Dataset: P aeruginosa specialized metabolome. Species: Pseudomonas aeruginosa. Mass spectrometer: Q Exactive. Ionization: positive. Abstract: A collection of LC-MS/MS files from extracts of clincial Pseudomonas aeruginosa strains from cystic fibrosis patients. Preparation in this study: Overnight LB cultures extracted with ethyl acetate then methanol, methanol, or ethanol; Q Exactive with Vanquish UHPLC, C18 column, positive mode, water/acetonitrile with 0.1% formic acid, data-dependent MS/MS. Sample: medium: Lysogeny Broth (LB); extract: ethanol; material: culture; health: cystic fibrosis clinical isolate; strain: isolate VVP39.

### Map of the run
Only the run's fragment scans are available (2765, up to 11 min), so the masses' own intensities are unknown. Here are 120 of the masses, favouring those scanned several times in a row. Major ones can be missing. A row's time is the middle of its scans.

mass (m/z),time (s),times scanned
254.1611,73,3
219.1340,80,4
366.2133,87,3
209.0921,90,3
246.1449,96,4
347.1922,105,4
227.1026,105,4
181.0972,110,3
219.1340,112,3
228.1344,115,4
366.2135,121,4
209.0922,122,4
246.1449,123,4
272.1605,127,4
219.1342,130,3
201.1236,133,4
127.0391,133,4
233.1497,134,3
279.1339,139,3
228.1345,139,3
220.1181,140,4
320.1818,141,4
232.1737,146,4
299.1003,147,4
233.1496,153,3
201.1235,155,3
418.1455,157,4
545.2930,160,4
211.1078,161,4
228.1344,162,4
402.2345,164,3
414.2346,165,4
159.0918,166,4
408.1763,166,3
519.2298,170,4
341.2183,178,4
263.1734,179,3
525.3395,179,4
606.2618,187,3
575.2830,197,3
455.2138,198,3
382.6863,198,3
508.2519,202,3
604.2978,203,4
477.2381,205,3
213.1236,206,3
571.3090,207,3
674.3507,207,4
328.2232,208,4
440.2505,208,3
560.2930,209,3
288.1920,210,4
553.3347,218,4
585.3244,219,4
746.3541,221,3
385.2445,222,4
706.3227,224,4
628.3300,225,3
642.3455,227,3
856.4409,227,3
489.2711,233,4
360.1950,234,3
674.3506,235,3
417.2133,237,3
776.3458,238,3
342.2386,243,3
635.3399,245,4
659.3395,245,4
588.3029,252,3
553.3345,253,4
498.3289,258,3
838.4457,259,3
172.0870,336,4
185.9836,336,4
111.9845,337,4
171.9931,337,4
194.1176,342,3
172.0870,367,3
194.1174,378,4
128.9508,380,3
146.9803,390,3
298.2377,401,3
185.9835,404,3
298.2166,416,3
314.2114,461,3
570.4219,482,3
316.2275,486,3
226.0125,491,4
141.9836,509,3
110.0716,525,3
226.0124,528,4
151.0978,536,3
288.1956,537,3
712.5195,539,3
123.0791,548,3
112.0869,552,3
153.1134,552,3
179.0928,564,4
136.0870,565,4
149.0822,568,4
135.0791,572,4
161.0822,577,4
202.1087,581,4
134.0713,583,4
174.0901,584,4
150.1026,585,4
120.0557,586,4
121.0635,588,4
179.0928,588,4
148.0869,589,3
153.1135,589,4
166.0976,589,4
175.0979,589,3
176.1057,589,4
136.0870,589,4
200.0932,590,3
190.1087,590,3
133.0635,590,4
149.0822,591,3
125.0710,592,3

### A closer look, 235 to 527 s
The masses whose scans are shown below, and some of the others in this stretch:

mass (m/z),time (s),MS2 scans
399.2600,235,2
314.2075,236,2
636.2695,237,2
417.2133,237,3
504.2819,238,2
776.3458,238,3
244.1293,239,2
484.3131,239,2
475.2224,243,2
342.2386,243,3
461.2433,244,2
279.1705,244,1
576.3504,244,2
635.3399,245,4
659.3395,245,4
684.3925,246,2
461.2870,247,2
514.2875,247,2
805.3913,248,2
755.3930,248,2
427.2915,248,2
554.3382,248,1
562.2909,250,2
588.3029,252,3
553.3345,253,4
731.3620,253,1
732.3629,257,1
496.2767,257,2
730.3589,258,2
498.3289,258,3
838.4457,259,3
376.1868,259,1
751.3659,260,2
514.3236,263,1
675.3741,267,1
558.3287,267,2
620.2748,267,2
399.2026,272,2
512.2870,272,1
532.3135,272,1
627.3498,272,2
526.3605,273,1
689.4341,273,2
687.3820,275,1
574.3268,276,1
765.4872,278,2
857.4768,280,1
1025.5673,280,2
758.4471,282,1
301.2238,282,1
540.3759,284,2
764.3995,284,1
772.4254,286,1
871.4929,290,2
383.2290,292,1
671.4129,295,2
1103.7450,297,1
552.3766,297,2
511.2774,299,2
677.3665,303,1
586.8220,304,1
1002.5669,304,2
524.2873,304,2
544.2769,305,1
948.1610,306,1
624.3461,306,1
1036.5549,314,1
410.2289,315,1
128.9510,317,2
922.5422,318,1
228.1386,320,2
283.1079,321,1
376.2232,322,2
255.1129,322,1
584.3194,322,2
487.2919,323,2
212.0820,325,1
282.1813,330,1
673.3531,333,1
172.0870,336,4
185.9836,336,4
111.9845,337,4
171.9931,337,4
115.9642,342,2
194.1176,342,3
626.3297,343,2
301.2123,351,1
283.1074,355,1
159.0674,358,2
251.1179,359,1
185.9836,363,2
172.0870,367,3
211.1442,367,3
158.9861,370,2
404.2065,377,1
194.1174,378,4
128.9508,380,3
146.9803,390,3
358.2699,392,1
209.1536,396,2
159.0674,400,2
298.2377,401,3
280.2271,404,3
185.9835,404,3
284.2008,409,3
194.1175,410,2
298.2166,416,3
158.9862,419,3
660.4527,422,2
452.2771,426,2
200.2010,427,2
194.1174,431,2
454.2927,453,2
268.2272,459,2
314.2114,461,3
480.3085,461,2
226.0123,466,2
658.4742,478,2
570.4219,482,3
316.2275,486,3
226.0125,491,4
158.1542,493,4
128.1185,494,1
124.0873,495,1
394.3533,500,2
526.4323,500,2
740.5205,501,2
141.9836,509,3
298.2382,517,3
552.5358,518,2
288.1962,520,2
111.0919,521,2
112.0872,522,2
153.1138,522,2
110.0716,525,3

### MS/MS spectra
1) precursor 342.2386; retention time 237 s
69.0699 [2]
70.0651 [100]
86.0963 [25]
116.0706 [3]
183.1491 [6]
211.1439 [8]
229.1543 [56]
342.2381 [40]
Level 2: diprotin A | C17H31N3O4 | [M+H]+ | CCC(C)C(N)C(=O)N1CCCC1C(=O)NC(C(=O)O)C(C)CC Stereochemistry is not determined.
Peak formulas, by exact mass: 342.2381 = C17H32N3O4+ (precursor); 229.1543 = C11H21N2O3+; 211.1439 = C11H19N2O2+; 183.1491 = C10H19N2O+; 116.0706 = C5H10NO2+; 86.0963 = C5H12N+; 70.0651 = C4H8N+; 69.0699 = C5H9+

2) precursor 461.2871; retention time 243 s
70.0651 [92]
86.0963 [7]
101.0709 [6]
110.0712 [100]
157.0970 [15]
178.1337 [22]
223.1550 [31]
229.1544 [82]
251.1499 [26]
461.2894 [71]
Composition C23H37N6O4+; not identified further. Another ion of the same compound would help confirm this. Confidence 0.94.
Peak formulas, by exact mass: 461.2894 = C23H37N6O4+ (precursor); 251.1499 = C12H19N4O2+; 229.1544 = C11H21N2O3+; 223.1550 = C11H19N4O+; 178.1337 = C10H16N3+; 157.0970 = C7H13N2O2+; 110.0712 = C5H8N3+; 101.0709 = C4H9N2O+; 86.0963 = C5H12N+; 70.0651 = C4H8N+

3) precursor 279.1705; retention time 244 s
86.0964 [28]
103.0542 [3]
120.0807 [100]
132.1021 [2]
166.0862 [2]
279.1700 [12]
H-Phe-Leu-OH, C15H22N2O3, [M+H]+, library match (level 2). SMILES CC(C)CC(NC(=O)C(N)Cc1ccccc1)C(=O)O Ambiguous: Phenylalanylisoleucine (CCC(C)C(NC(=O)C(N)Cc1ccccc1)C(=O)O) fits too.
Peak formulas, by exact mass: 279.1700 = C15H23N2O3+ (precursor); 132.1021 = C6H14NO2+; 120.0807 = C8H10N+; 103.0542 = C8H7+; 86.0964 = C5H12N+

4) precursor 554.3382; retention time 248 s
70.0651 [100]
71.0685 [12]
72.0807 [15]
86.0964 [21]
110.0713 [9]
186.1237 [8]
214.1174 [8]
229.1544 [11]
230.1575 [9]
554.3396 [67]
Ion C26H45N6O7+, likely [M+H]+ of C26H44N6O7; structure open. The selected precursor is its M+1 isotope peak. Confidence 0.90.

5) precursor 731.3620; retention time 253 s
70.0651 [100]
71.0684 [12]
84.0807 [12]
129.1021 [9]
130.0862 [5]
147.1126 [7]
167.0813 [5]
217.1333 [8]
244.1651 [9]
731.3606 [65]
Best ion formula, uncertain: C35H52N7O8S+. Confidence 0.89. Class: Polypeptides. The selected precursor is its M+1 isotope peak.

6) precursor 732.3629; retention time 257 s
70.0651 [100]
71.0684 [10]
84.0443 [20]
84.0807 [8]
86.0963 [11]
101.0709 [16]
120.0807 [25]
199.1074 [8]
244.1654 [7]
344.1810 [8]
By mass alone: 120.0807 C8H10N+, 101.0709 C4H9N2O+, 86.0963 C5H12N+, 84.0807 C5H10N+, 84.0443 C4H6NO+, 70.0651 C4H8N+. Possible markers: 120.0807 (phenylalanine immonium), 84.0443 (glutamate or glutamine fragment), 70.0651 (proline immonium).

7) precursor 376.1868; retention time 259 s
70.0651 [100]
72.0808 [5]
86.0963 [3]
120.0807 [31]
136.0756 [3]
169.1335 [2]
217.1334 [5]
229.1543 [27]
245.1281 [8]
Ion C19H26N3O5+, likely [M+H]+ of C19H25N3O5; structure open. Confidence 0.96.
Peak formulas, by exact mass: 245.1281 = C14H17N2O2+; 229.1543 = C11H21N2O3+; 217.1334 = C13H17N2O+; 120.0807 = C8H10N+; 72.0808 = C4H10N+; 70.0651 = C4H8N+

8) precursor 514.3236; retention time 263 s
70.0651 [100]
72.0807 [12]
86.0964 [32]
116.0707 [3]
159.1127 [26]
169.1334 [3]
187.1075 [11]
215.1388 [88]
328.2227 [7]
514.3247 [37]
Ion C24H44N5O7+, likely [M+H]+ of C24H43N5O7; structure open. Confidence 0.98. Class: Polypeptides.
Peak formulas, by exact mass: 514.3247 = C24H44N5O7+ (precursor); 328.2227 = C16H30N3O4+; 215.1388 = C10H19N2O3+; 187.1075 = C8H15N2O3+; 159.1127 = C7H15N2O2+; 86.0964 = C5H12N+; 72.0807 = C4H10N+; 70.0651 = C4H8N+

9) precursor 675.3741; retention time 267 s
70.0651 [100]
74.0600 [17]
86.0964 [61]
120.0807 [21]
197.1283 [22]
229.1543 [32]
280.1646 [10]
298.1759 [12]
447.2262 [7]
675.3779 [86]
By mass alone: 120.0807 C8H10N+, 86.0964 C5H12N+, 74.0600 C3H8NO+, 70.0651 C4H8N+. Possible markers: 120.0807 (phenylalanine immonium), 86.0964 (leucine or isoleucine immonium), 70.0651 (proline immonium).

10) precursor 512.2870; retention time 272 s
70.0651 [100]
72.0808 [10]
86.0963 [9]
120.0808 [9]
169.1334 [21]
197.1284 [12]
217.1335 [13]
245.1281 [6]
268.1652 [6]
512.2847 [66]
Ion C27H38N5O5+, likely [M+H]+ of C27H37N5O5; structure open. Confidence 0.98. Class: Carboxylic acids and derivatives.
Peak formulas, by exact mass: 512.2847 = C27H38N5O5+ (precursor); 268.1652 = C13H22N3O3+; 245.1281 = C14H17N2O2+; 217.1335 = C13H17N2O+; 197.1284 = C10H17N2O2+; 169.1334 = C9H17N2O+; 120.0808 = C8H10N+; 86.0963 = C5H12N+; 72.0808 = C4H10N+; 70.0651 = C4H8N+
Possible structures for C27H37N5O5 [M+H]+ (probability): CC1NC(=O)C(C(C)C)NC(=O)C2CCCN2C(=O)C(Cc2ccccc2)NC(=O)C2CCCN2C1=O (in silico): 0.15; not listed: 0.85

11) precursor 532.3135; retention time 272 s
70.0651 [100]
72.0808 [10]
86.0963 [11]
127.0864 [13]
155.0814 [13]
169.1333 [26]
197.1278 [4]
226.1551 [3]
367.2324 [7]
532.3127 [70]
Ion C27H42N5O6+, likely [M+H]+ of C27H41N5O6; structure open. Confidence 0.99.
Peak formulas, by exact mass: 532.3127 = C27H42N5O6+ (precursor); 197.1278 = C10H17N2O2+; 169.1333 = C9H17N2O+; 155.0814 = C7H11N2O2+; 127.0864 = C6H11N2O+; 86.0963 = C5H12N+; 72.0808 = C4H10N+; 70.0651 = C4H8N+

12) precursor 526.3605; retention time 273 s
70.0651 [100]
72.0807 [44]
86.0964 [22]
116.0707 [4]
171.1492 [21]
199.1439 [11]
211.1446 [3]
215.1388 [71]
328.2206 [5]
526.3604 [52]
Ion C26H48N5O6+, likely [M+H]+ of C26H47N5O6; structure open. Confidence 0.99. Class: Polypeptides.
Peak formulas, by exact mass: 526.3604 = C26H48N5O6+ (precursor); 215.1388 = C10H19N2O3+; 199.1439 = C10H19N2O2+; 171.1492 = C9H19N2O+; 86.0964 = C5H12N+; 72.0807 = C4H10N+; 70.0651 = C4H8N+

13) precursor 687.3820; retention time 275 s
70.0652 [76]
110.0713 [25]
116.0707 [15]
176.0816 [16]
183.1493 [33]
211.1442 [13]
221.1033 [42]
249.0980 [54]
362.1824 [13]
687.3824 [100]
Ion C33H51N8O8+, likely [M+H]+ of C33H50N8O8; structure open. Confidence 0.97.
Peak formulas, by exact mass: 687.3824 = C33H51N8O8+ (precursor); 362.1824 = C17H24N5O4+; 249.0980 = C11H13N4O3+; 221.1033 = C10H13N4O2+; 211.1442 = C11H19N2O2+; 183.1493 = C10H19N2O+; 176.0816 = C9H10N3O+; 116.0707 = C5H10NO2+; 110.0713 = C5H8N3+; 70.0652 = C4H8N+

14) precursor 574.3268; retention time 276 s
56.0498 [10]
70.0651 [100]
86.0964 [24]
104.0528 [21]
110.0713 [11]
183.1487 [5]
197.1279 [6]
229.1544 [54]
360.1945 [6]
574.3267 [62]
Ion C26H48N5O7S+, likely [M+H]+ of C26H47N5O7S; structure open. Confidence 0.98.
Peak formulas, by exact mass: 574.3267 = C26H48N5O7S+ (precursor); 360.1945 = C16H30N3O4S+; 229.1544 = C11H21N2O3+; 197.1279 = C10H17N2O2+; 183.1487 = C10H19N2O+; 110.0713 = C5H8N3+; 104.0528 = C4H10NS+; 86.0964 = C5H12N+; 70.0651 = C4H8N+; 56.0498 = C3H6N+

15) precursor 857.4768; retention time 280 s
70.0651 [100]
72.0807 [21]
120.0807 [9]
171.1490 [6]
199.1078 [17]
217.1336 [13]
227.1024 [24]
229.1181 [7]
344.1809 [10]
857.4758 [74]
Composition C42H65N8O11+; not identified further. Confidence 0.93. Class: Carboxylic acids and derivatives.
Peak formulas, by exact mass: 857.4758 = C42H65N8O11+ (precursor); 344.1809 = C15H26N3O6+; 229.1181 = C10H17N2O4+; 227.1024 = C10H15N2O4+; 217.1336 = C13H17N2O+; 199.1078 = C9H15N2O3+; 171.1490 = C9H19N2O+; 120.0807 = C8H10N+; 72.0807 = C4H10N+; 70.0651 = C4H8N+

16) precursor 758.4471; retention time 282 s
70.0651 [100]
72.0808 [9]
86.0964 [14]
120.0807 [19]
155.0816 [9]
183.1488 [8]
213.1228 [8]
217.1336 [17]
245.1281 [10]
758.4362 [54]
By mass alone: 155.0816 C7H11N2O2+, 120.0807 C8H10N+, 86.0964 C5H12N+, 72.0808 C4H10N+, 70.0651 C4H8N+. Possible markers: 120.0807 (phenylalanine immonium), 70.0651 (proline immonium).

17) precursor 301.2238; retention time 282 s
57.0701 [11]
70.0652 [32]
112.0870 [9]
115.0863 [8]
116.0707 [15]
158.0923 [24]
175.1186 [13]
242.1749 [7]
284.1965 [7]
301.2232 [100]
[M+H]+ of C14H28N4O3; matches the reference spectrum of CCCCCCCC(=O)NC(CCCN=C(N)N)C(=O)O.
Peak formulas, by exact mass: 301.2232 = C14H29N4O3+ (precursor); 284.1965 = C14H26N3O3+ loss of NH3; 242.1749 = C13H24NO3+ (piece *CCCC(NC(=O)CCCCCCC)C(=O)O); 175.1186 = C6H15N4O2+ (piece *NC(CCCN=C(N)N)C(=O)O); 158.0923 = C6H12N3O2+ (piece *C(CCCN=C(N)N)C(=O)O); 116.0707 = C5H10NO2+; 115.0863 = C5H11N2O+; 112.0870 = C5H10N3+; 70.0652 = C4H8N+; 57.0701 = C4H9+ (piece *CCCC)

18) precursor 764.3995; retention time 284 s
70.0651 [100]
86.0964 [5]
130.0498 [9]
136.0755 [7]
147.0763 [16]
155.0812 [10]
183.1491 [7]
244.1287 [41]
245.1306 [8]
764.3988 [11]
By mass alone: 155.0812 C7H11N2O2+, 147.0763 C5H11N2O3+, 136.0755 C8H10NO+, 130.0498 C5H8NO3+, 86.0964 C5H12N+, 70.0651 C4H8N+. Possible markers: 70.0651 (proline immonium).

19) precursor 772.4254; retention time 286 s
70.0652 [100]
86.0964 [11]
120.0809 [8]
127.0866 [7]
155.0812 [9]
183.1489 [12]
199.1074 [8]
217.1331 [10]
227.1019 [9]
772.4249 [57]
Ion C38H58N7O10+, likely [M+H]+ of C38H57N7O10; structure open. Confidence 0.93. Class: Carboxylic acids and derivatives.
Peak formulas, by exact mass: 772.4249 = C38H58N7O10+ (precursor); 227.1019 = C10H15N2O4+; 217.1331 = C13H17N2O+; 199.1074 = C9H15N2O3+; 183.1489 = C10H19N2O+; 155.0812 = C7H11N2O2+; 127.0866 = C6H11N2O+; 120.0809 = C8H10N+; 86.0964 = C5H12N+; 70.0652 = C4H8N+

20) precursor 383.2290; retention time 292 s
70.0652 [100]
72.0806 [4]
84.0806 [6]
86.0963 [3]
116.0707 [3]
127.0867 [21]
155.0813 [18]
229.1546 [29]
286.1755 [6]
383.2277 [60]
Ion C18H31N4O5+, likely [M+H]+ of C18H30N4O5; structure open. Confidence 0.97.
Peak formulas, by exact mass: 383.2277 = C18H31N4O5+ (precursor); 286.1755 = C13H24N3O4+ loss of C5H7NO; 229.1546 = C11H21N2O3+; 155.0813 = C7H11N2O2+; 127.0867 = C6H11N2O+; 84.0806 = C5H10N+; 70.0652 = C4H8N+
Possible structures for C18H30N4O5 [M+H]+ (probability): CC(C)CC(NC(=O)C1CCCN1C(=O)C1CCCN1C(=O)CN)C(=O)O (in silico): 0.10; CCC(C)C(NC(=O)C1CCCN1C(=O)C1CCCN1C(=O)CN)C(=O)O (in silico): 0.06; not listed: 0.84

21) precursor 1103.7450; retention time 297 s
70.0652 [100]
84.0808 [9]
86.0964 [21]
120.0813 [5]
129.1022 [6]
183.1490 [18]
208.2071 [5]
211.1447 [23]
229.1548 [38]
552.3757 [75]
Composition C56H99N10O12+; not identified further. Confidence 0.97.
Peak formulas, by exact mass: 229.1548 = C11H21N2O3+; 211.1447 = C11H19N2O2+; 183.1490 = C10H19N2O+; 129.1022 = C6H13N2O+; 120.0813 = C8H10N+; 86.0964 = C5H12N+; 84.0808 = C5H10N+; 70.0652 = C4H8N+

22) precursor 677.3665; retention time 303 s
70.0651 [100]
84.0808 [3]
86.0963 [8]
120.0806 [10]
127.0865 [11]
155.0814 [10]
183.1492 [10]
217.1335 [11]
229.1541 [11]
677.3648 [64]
Composition C36H49N6O7+; not identified further. Confidence 0.98.
Peak formulas, by exact mass: 677.3648 = C36H49N6O7+ (precursor); 229.1541 = C11H21N2O3+; 217.1335 = C13H17N2O+; 183.1492 = C10H19N2O+; 155.0814 = C7H11N2O2+; 127.0865 = C6H11N2O+; 120.0806 = C8H10N+; 86.0963 = C5H12N+; 70.0651 = C4H8N+

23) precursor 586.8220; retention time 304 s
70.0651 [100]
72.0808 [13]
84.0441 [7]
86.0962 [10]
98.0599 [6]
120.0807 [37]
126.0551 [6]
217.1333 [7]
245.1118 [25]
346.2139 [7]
By mass alone: 126.0551 C6H8NO2+, 120.0807 C8H10N+, 98.0599 C5H8NO+, 86.0962 C5H12N+, 84.0441 C4H6NO+, 72.0808 C4H10N+, 70.0651 C4H8N+. Possible markers: 120.0807 (phenylalanine immonium), 70.0651 (proline immonium).

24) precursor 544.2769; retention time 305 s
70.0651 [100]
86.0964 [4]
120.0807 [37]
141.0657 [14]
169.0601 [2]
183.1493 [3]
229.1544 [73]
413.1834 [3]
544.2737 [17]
Composition C27H38N5O7+; not identified further. Confidence 0.98. Class: Polypeptides.
Peak formulas, by exact mass: 544.2737 = C27H38N5O7+ (precursor); 229.1544 = C11H21N2O3+; 141.0657 = C6H9N2O2+; 120.0807 = C8H10N+; 70.0651 = C4H8N+

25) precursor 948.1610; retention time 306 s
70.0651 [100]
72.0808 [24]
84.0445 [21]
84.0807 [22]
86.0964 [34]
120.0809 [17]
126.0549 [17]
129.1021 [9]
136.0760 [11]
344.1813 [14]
By mass alone: 136.0760 C8H10NO+, 129.1021 C6H13N2O+, 126.0549 C6H8NO2+, 120.0809 C8H10N+, 86.0964 C5H12N+, 84.0807 C5H10N+, 84.0445 C4H6NO+, 72.0808 C4H10N+, 70.0651 C4H8N+. Possible markers: 120.0809 (phenylalanine immonium), 86.0964 (leucine or isoleucine immonium), 84.0807 (lysine or pipecolate immonium).

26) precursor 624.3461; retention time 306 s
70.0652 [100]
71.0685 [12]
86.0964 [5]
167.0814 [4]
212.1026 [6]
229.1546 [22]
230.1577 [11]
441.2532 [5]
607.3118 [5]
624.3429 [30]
Best ion formula, uncertain: C29H47N6O9+. The selected precursor is its M+1 isotope peak. Confidence 0.58.

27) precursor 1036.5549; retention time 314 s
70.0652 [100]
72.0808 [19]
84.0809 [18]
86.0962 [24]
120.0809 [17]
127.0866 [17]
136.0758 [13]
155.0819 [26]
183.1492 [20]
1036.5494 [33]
By mass alone: 136.0758 C8H10NO+, 127.0866 C6H11N2O+, 120.0809 C8H10N+, 86.0962 C5H12N+, 84.0809 C5H10N+, 72.0808 C4H10N+, 70.0652 C4H8N+. Possible markers: 120.0809 (phenylalanine immonium), 86.0962 (leucine or isoleucine immonium), 84.0809 (lysine or pipecolate immonium).

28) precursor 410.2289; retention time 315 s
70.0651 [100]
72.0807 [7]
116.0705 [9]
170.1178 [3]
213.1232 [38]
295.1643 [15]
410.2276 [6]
Ion C20H32N3O6+, likely [M+H]+ of C20H31N3O6; structure open. Confidence 0.99. Class: Carboxylic acids and derivatives.
Peak formulas, by exact mass: 410.2276 = C20H32N3O6+ (precursor); 295.1643 = C15H23N2O4+; 213.1232 = C10H17N2O3+; 116.0705 = C5H10NO2+; 72.0807 = C4H10N+; 70.0651 = C4H8N+
Possible structures for C20H31N3O6 [M+H]+ (probability): CC(C)(C)OC(=O)N1CCCC1C(=O)N1CCCC1C(=O)N1CCCC1C(=O)O: 0.10; CC(C)C(=O)C(=O)NC(C(=O)N1CCCC1C(=O)N1CCCC1C(=O)O)C(C)C (in silico): 0.06; not listed: 0.84

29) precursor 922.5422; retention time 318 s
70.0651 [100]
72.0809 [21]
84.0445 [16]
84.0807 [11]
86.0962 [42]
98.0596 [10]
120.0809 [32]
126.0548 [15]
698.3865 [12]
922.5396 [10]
By mass alone: 126.0548 C6H8NO2+, 120.0809 C8H10N+, 98.0596 C5H8NO+, 86.0962 C5H12N+, 84.0807 C5H10N+, 84.0445 C4H6NO+, 72.0809 C4H10N+, 70.0651 C4H8N+. Possible markers: 120.0809 (phenylalanine immonium), 86.0962 (leucine or isoleucine immonium), 84.0445 (glutamate or glutamine fragment).

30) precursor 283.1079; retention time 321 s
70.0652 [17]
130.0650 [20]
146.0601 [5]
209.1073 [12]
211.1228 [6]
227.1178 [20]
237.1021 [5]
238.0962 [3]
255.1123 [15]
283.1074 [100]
Composition C16H15N2O3+; not identified further. Confidence 0.99.
Peak formulas, by exact mass: 283.1074 = C16H15N2O3+ (precursor); 255.1123 = C15H15N2O2+ loss of CO; 237.1021 = C15H13N2O+ loss of CH2O2; 227.1178 = C14H15N2O+ loss of C2O2; 211.1228 = C14H15N2+ loss of C2O3; 209.1073 = C14H13N2+ loss of C2H2O3; 146.0601 = C9H8NO+; 130.0650 = C9H8N+; 70.0652 = C4H8N+

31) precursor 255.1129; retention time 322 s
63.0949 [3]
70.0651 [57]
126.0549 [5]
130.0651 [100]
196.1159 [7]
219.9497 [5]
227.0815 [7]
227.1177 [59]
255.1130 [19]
Composition C15H15N2O2+; not identified further. Confidence 1.00. Class: Carboxylic acids and derivatives.
Peak formulas, by exact mass: 255.1130 = C15H15N2O2+ (precursor); 227.1177 = C14H15N2O+ loss of CO; 227.0815 = C13H11N2O2+ loss of C2H4; 130.0651 = C9H8N+; 126.0549 = C6H8NO2+; 70.0651 = C4H8N+

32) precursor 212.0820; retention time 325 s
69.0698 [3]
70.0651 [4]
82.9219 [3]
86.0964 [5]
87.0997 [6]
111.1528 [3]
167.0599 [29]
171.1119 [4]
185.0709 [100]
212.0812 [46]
Ion C12H10N3O+, likely [M+H]+ of C12H9N3O; structure open. Confidence 0.99.
Peak formulas, by exact mass: 212.0812 = C12H10N3O+ (precursor); 185.0709 = C11H9N2O+ loss of HCN; 167.0599 = C11H7N2+ loss of CH3NO
Possible structures for C12H9N3O [M+H]+ (probability): 9H-Pyrido[3,4-b]indole-1-carboxamide, NC(=O)c1nccc2c1[nH]c1ccccc12: 0.25; 9H-pyrido[3,4-b]indole-3-carboxamide, NC(=O)c1cc2c(cn1)[nH]c1ccccc12: 0.12; not listed: 0.63

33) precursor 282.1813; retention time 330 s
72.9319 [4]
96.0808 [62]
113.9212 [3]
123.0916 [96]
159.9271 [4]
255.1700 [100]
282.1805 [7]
Best ion formula, uncertain: C14H24N3O3+. Confidence 0.51.
Peak formulas, by exact mass: 282.1805 = C14H24N3O3+ (precursor); 255.1700 = C13H23N2O3+ loss of HCN; 123.0916 = C7H11N2+; 96.0808 = C6H10N+

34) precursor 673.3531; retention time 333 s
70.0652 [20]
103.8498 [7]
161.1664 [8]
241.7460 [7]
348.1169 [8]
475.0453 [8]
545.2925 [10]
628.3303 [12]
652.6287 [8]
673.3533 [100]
Best ion formula, uncertain: C31H50N6NaO9+. Another ion of the same compound would help confirm this. Confidence 0.75.
Peak formulas, by exact mass: 673.3533 = C31H50N6NaO9+ (precursor); 628.3303 = C30H47N5NaO8+ loss of CH3NO; 348.1169 = C14H19N3NaO6+; 70.0652 = C4H8N+

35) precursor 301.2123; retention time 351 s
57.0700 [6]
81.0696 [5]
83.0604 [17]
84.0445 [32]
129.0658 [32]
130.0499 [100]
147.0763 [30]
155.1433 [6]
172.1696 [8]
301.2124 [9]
C15H28N2O4, seen as [M+H]+. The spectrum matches Gln-C10:0, CCCCCCCCCC(=O)NC(CCC(N)=O)C(=O)O (MSI level 2).
Peak formulas, by exact mass: 301.2124 = C15H29N2O4+ (precursor); 172.1696 = C10H22NO+ (piece *NC(=O)CCCCCCCCC); 155.1433 = C10H19O+ (piece *C(=O)CCCCCCCCC); 147.0763 = C5H11N2O3+ (piece *NC(CCC(N)=O)C(=O)O); 130.0499 = C5H8NO3+ (piece *C(CCC(N)=O)C(=O)O); 129.0658 = C5H9N2O2+; 84.0445 = C4H6NO+; 83.0604 = C4H7N2+; 81.0696 = C6H9+; 57.0700 = C4H9+ (piece *CCCC)

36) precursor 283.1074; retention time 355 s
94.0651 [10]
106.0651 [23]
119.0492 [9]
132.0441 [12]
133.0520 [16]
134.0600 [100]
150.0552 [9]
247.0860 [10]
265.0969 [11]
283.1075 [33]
Tentatively (2-acetylphenyl)-(2-acetylphenyl)imino-oxidoazanium, CC(=O)c1ccccc1N=[N+]([O-])c1ccccc1C(C)=O (C16H14N2O3, [M+H]+). Confidence 0.58.
Peak formulas, by exact mass: 283.1075 = C16H15N2O3+ (precursor); 265.0969 = C16H13N2O2+ loss of H2O; 247.0860 = C16H11N2O+ loss of 2 H2O; 150.0552 = C8H8NO2+; 134.0600 = C8H8NO+; 133.0520 = C8H7NO+•; 132.0441 = C8H6NO+; 119.0492 = C8H7O+; 106.0651 = C7H8N+; 94.0651 = C6H8N+
Possible structures for C16H14N2O3 [M+H]+ (probability): (2-acetylphenyl)-(2-acetylphenyl)imino-oxidoazanium, CC(=O)c1ccccc1N=[N+]([O-])c1ccccc1C(C)=O: 0.58; not listed: 0.42

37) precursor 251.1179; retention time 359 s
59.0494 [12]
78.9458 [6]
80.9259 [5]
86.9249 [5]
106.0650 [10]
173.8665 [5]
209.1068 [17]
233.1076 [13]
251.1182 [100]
Ion C16H15N2O+, likely [M+H]+ of C16H14N2O; structure open. Confidence 0.86.
Peak formulas, by exact mass: 251.1182 = C16H15N2O+ (precursor); 233.1076 = C16H13N2+ loss of H2O; 209.1068 = C14H13N2+ loss of C2H2O; 106.0650 = C7H8N+; 59.0494 = C3H7O+
Possible structures for C16H14N2O [M+H]+ (probability): 8-methyl-4-phenyl-1,3-dihydro-1,5-benzodiazepin-2-one, Cc1ccc2c(c1)NC(=O)CC(c1ccccc1)=N2: 0.20; not listed: 0.80

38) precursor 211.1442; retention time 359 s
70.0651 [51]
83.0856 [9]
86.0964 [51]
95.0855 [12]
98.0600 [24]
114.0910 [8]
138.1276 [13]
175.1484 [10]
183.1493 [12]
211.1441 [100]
C11H18N2O2, [M+H]+: Cyclo(proline-leucine) or an isomer (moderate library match). CC(C)CC1NC(=O)C2CCCN2C1=O. Compound class: Organic acids and derivatives / Carboxylic acids and derivatives.
Peak formulas, by exact mass: 211.1441 = C11H19N2O2+ (precursor); 183.1493 = C10H19N2O+ loss of CO; 138.1276 = C9H16N+ loss of C2H3NO2; 114.0910 = C6H12NO+ loss of C5H7NO; 98.0600 = C5H8NO+; 86.0964 = C5H12N+; 70.0651 = C4H8N+

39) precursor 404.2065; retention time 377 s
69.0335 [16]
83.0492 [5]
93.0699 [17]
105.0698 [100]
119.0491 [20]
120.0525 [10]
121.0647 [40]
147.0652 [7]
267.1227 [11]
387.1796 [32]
Ion C22H30NO6+, likely [M+NH4]+ of C22H26O6; structure open. Confidence 0.97.
Peak formulas, by exact mass: 387.1796 = C22H27O6+ loss of NH3; 267.1227 = C14H19O5+; 147.0652 = C6H11O4+; 121.0647 = C8H9O+; 119.0491 = C8H7O+; 105.0698 = C8H9+; 93.0699 = C7H9+; 83.0492 = C5H7O+; 69.0335 = C4H5O+
Possible structures for C22H26O6 [M+NH4]+ (probability): Cc1ccc(C2OC3COC(c4ccc(C)cc4)OC3C(C(O)CO)O2)cc1: 0.47; Cc1cccc(C2OC3COC(c4cccc(C)c4)OC3C(C(O)CO)O2)c1: 0.06; Cc1ccccc1C1OC2COC(c3ccccc3C)OC2C(C(O)CO)O1: 0.05; Cc1ccc(C2OCC(C3OC(c4ccc(C)cc4)OC3C(O)CO)O2)cc1: 0.04; not listed: 0.38

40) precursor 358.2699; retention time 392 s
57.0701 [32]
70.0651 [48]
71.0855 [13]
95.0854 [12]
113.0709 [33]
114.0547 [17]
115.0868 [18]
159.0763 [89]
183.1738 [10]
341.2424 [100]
[M+H]+ of C18H35N3O4; a weak lead is Citrulline-C12:0, CCCCCCCCCCCC(=O)NC(CCCNC(N)=O)C(=O)O or something close to it. This structure is predicted, not taken from a compound database. Confidence 0.91. Class: Carboxylic acids and derivatives.
Peak formulas, by exact mass: 341.2424 = C18H33N2O4+ loss of NH3; 183.1738 = C12H23O+; 159.0763 = C6H11N2O3+; 115.0868 = C5H11N2O+; 114.0547 = C5H8NO2+; 113.0709 = C5H9N2O+; 95.0854 = C7H11+; 71.0855 = C5H11+; 70.0651 = C4H8N+; 57.0701 = C4H9+

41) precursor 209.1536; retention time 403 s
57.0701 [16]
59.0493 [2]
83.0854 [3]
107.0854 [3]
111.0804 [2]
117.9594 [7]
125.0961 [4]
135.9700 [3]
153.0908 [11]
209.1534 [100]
Composition C13H21O2+; not identified further. Confidence 0.96.
Peak formulas, by exact mass: 209.1534 = C13H21O2+ (precursor); 153.0908 = C9H13O2+ loss of C4H8; 125.0961 = C8H13O+ loss of C5H8O; 111.0804 = C7H11O+ loss of C6H10O; 107.0854 = C8H11+; 83.0854 = C6H11+; 59.0493 = C3H7O+; 57.0701 = C4H9+

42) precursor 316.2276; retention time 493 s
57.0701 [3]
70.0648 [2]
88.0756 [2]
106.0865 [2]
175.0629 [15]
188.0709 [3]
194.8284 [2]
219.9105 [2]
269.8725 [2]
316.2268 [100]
Ion C20H30NO2+, likely [M+H]+ of C20H29NO2; structure open. Confidence 0.95. Class: Quinolines and derivatives.
Peak formulas, by exact mass: 316.2268 = C20H30NO2+ (precursor); 188.0709 = C11H10NO2+; 175.0629 = C10H9NO2+•; 106.0865 = C4H12NO2+; 88.0756 = C4H10NO+; 70.0648 = C4H8N+; 57.0701 = C4H9+
Possible structures for C20H29NO2 [M+H]+ (probability): 3-hydroxy-2-undecyl-1H-quinolin-4-one, CCCCCCCCCCCc1[nH]c2ccccc2c(=O)c1O: 0.41; 1-oxido-2-undecyl-1H-quinolin-1-ium-4-one, CCCCCCCCCCCC1=CC(=O)c2ccccc2[NH+]1[O-]: 0.09; not listed: 0.50

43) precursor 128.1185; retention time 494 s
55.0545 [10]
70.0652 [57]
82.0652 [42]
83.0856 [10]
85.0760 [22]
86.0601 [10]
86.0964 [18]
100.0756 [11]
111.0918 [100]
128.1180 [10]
Ion C6H14N3+, likely [M+H]+ of C6H13N3; structure open. Confidence 0.89.
Peak formulas, by exact mass: 128.1180 = C6H14N3+ (precursor); 111.0918 = C6H11N2+ loss of NH3; 86.0964 = C5H12N+ loss of CH2N2; 85.0760 = C4H9N2+ loss of C2H5N; 82.0652 = C5H8N+ loss of CH6N2; 70.0652 = C4H8N+ loss of C2H6N2; 55.0545 = C4H7+ loss of C2H7N3
Possible structures for C6H13N3 [M+H]+ (probability): 2-(2-methyl-4,5-dihydroimidazol-1-yl)ethanamine, CC1=NCCN1CCN: 0.23; (2-methyl-1,4,5,6-tetrahydropyrimidin-6-yl)methanamine, CC1=NCCC(CN)N1: 0.06; 2,6-dimethyl-1,4,5,6-tetrahydropyrimidin-4-amine, CC1=NC(N)CC(C)N1: 0.04; not listed: 0.67

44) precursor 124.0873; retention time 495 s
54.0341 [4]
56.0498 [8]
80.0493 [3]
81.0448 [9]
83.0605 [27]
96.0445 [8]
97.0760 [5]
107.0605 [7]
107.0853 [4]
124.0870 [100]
Composition C6H10N3+; not identified further. Confidence 1.00.
Peak formulas, by exact mass: 124.0870 = C6H10N3+ (precursor); 107.0605 = C6H7N2+ loss of NH3; 97.0760 = C5H9N2+ loss of HCN; 83.0605 = C4H7N2+ loss of C2H3N; 81.0448 = C4H5N2+ loss of C2H5N; 80.0493 = C5H6N+ loss of CH4N2; 56.0498 = C3H6N+ loss of C3H4N2; 54.0341 = C3H4N+ loss of C3H6N2

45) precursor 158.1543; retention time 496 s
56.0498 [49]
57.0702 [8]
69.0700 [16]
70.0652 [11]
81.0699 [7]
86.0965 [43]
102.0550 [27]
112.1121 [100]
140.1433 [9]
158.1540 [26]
Ion C9H20NO+, likely [M+H]+ of C9H19NO; structure open. Confidence 0.99.
Peak formulas, by exact mass: 158.1540 = C9H20NO+ (precursor); 140.1433 = C9H18N+ loss of H2O; 112.1121 = C7H14N+ loss of C2H6O; 86.0965 = C5H12N+ loss of C4H8O; 81.0699 = C6H9+; 70.0652 = C4H8N+ loss of C5H12O; 69.0700 = C5H9+ loss of C4H11NO; 57.0702 = C4H9+; 56.0498 = C3H6N+

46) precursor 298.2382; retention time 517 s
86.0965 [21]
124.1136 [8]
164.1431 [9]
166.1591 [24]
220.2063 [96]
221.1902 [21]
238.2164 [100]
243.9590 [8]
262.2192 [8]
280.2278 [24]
Ion C17H32NO3+, likely [M+H]+ of C17H31NO3; structure open. Confidence 0.84.
Peak formulas, by exact mass: 280.2278 = C17H30NO2+ loss of H2O; 238.2164 = C15H28NO+ loss of C2H4O2; 221.1902 = C15H25O+ loss of C2H7NO2; 220.2063 = C15H26N+ loss of C2H6O3; 166.1591 = C11H20N+; 164.1431 = C11H18N+; 86.0965 = C5H12N+

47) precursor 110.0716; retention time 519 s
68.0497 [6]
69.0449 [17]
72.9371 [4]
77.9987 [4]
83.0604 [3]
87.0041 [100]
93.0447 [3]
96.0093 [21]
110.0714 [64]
Ion C5H8N3+, likely [M+H]+ of C5H7N3; structure open. Much of the strong signal is not assigned to this ion.

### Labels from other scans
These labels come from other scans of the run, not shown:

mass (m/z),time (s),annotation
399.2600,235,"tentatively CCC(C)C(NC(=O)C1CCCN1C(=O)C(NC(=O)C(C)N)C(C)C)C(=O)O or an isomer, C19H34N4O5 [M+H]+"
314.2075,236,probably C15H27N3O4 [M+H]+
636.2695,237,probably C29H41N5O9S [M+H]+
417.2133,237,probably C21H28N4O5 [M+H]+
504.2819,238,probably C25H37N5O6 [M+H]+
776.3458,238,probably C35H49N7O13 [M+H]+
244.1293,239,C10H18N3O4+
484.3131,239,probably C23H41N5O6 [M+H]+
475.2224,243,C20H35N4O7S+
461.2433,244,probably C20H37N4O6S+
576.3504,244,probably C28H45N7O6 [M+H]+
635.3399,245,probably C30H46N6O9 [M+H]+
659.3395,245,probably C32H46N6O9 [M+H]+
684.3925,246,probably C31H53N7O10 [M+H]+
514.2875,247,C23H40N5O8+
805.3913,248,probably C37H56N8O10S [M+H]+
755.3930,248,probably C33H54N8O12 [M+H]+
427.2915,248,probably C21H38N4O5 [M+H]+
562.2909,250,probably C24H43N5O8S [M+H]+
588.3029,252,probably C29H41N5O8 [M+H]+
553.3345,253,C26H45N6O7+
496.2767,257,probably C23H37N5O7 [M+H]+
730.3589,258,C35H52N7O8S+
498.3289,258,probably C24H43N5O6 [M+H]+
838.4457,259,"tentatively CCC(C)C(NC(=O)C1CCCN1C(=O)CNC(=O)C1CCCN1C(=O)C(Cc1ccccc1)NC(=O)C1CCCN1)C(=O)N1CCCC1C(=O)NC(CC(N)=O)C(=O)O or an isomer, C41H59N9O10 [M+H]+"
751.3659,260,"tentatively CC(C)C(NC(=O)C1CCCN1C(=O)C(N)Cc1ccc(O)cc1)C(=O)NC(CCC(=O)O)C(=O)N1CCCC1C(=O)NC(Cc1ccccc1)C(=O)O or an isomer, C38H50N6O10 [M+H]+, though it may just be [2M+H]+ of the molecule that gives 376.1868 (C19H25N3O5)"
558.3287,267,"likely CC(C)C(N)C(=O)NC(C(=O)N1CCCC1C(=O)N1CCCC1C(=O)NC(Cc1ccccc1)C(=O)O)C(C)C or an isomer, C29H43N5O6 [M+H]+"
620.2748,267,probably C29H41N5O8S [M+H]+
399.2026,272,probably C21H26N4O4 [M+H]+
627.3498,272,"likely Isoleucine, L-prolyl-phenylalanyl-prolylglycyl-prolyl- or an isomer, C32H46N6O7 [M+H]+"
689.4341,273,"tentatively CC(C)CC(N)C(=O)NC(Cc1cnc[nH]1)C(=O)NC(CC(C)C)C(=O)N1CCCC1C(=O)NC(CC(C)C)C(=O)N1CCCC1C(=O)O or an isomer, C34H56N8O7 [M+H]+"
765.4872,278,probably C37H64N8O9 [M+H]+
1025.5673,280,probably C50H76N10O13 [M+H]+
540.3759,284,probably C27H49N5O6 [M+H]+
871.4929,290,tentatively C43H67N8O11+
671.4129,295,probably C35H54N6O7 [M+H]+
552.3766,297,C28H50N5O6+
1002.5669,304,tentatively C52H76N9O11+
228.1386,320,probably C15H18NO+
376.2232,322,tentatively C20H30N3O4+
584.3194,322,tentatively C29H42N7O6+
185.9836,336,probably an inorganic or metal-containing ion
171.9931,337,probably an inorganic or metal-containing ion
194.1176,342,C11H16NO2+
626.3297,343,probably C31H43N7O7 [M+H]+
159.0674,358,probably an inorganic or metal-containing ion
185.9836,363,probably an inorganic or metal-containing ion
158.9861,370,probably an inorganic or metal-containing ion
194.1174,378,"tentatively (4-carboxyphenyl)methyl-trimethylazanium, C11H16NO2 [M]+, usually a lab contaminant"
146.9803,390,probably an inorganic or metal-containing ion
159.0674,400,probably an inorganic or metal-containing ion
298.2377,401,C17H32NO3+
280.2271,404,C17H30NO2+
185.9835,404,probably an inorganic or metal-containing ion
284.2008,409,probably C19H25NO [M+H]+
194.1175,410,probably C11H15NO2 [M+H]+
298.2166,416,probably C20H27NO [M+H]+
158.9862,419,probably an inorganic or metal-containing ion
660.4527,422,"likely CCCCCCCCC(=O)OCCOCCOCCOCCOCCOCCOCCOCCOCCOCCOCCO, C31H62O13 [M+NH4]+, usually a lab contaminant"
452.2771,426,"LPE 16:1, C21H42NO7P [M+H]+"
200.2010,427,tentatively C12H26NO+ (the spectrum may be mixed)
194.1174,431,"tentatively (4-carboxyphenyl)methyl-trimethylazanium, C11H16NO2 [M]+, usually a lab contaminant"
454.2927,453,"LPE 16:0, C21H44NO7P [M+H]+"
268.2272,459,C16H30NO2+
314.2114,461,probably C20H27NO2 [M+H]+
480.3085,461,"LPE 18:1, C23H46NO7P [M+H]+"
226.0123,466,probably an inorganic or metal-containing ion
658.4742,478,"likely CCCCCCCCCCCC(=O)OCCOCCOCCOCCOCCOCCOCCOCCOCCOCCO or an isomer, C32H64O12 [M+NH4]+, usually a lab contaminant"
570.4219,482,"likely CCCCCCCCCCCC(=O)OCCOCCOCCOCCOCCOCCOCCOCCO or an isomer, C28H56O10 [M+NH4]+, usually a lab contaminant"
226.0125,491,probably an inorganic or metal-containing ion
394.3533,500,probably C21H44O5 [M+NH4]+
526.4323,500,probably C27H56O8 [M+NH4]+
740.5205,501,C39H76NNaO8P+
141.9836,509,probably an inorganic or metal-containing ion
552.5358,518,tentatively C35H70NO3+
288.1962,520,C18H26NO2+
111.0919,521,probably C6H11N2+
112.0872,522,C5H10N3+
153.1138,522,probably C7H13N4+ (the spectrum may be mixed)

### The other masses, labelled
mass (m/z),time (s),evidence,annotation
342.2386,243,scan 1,"putatively diprotin A or an isomer, C17H31N3O4 [M+H]+"
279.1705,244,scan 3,"putatively H-Phe-Leu-OH or an isomer, C15H22N2O3 [M+H]+"
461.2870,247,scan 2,probably C23H37N6O4+
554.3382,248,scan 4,perhaps an isotope peak of C26H45N6O7+
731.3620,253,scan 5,perhaps an isotope peak of C35H52N7O8S+
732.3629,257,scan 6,no label
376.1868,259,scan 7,probably C19H25N3O5 [M+H]+
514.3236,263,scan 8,probably C24H43N5O7 [M+H]+
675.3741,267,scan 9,no label
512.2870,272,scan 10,probably C27H37N5O5 [M+H]+
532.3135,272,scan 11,probably C27H41N5O6 [M+H]+
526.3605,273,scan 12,probably C26H47N5O6 [M+H]+
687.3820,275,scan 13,probably C33H50N8O8 [M+H]+
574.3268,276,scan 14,probably C26H47N5O7S [M+H]+
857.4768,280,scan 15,C42H65N8O11+
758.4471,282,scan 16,no label
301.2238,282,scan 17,"putatively CCCCCCCC(=O)NC(CCCN=C(N)N)C(=O)O, C14H28N4O3 [M+H]+"
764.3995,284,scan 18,no label
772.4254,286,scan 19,probably C38H57N7O10 [M+H]+
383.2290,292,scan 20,probably C18H30N4O5 [M+H]+
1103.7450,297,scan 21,C56H99N10O12+
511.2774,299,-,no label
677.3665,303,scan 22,C36H49N6O7+
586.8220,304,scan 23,no label
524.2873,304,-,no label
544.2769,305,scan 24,C27H38N5O7+
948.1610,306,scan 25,no label
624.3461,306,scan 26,perhaps an isotope peak of C29H47N6O9+
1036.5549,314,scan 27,no label
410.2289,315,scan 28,probably C20H31N3O6 [M+H]+
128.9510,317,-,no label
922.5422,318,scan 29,no label
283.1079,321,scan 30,C16H15N2O3+
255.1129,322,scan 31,C15H15N2O2+
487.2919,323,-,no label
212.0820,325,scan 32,probably C12H9N3O [M+H]+
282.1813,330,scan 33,tentatively C14H24N3O3+
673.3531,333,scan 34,tentatively C31H50N6NaO9+
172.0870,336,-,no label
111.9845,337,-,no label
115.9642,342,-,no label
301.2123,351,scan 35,"putatively Gln-C10:0, C15H28N2O4 [M+H]+"
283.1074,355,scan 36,"tentatively (2-acetylphenyl)-(2-acetylphenyl)imino-oxidoazanium, C16H14N2O3 [M+H]+"
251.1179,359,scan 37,probably C16H14N2O [M+H]+
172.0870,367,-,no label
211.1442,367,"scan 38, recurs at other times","tentatively Cyclo(proline-leucine) or an isomer, C11H18N2O2 [M+H]+ (perhaps background, or a peak's tail)"
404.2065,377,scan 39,probably C22H26O6 [M+NH4]+
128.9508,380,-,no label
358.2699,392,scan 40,"tentatively Citrulline-C12:0 or an isomer, C18H35N3O4 [M+H]+"
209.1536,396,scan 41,C13H21O2+
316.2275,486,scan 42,probably C20H29NO2 [M+H]+
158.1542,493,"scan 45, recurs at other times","probably C9H19NO [M+H]+ (perhaps background, or a peak's tail)"
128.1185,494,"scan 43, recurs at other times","probably C6H13N3 [M+H]+ (perhaps background, or a peak's tail)"
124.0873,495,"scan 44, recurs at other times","C6H10N3+ (perhaps background, or a peak's tail)"
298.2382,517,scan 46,probably C17H31NO3 [M+H]+
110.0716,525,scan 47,probably C5H7N3 [M+H]+ (the spectrum may be mixed)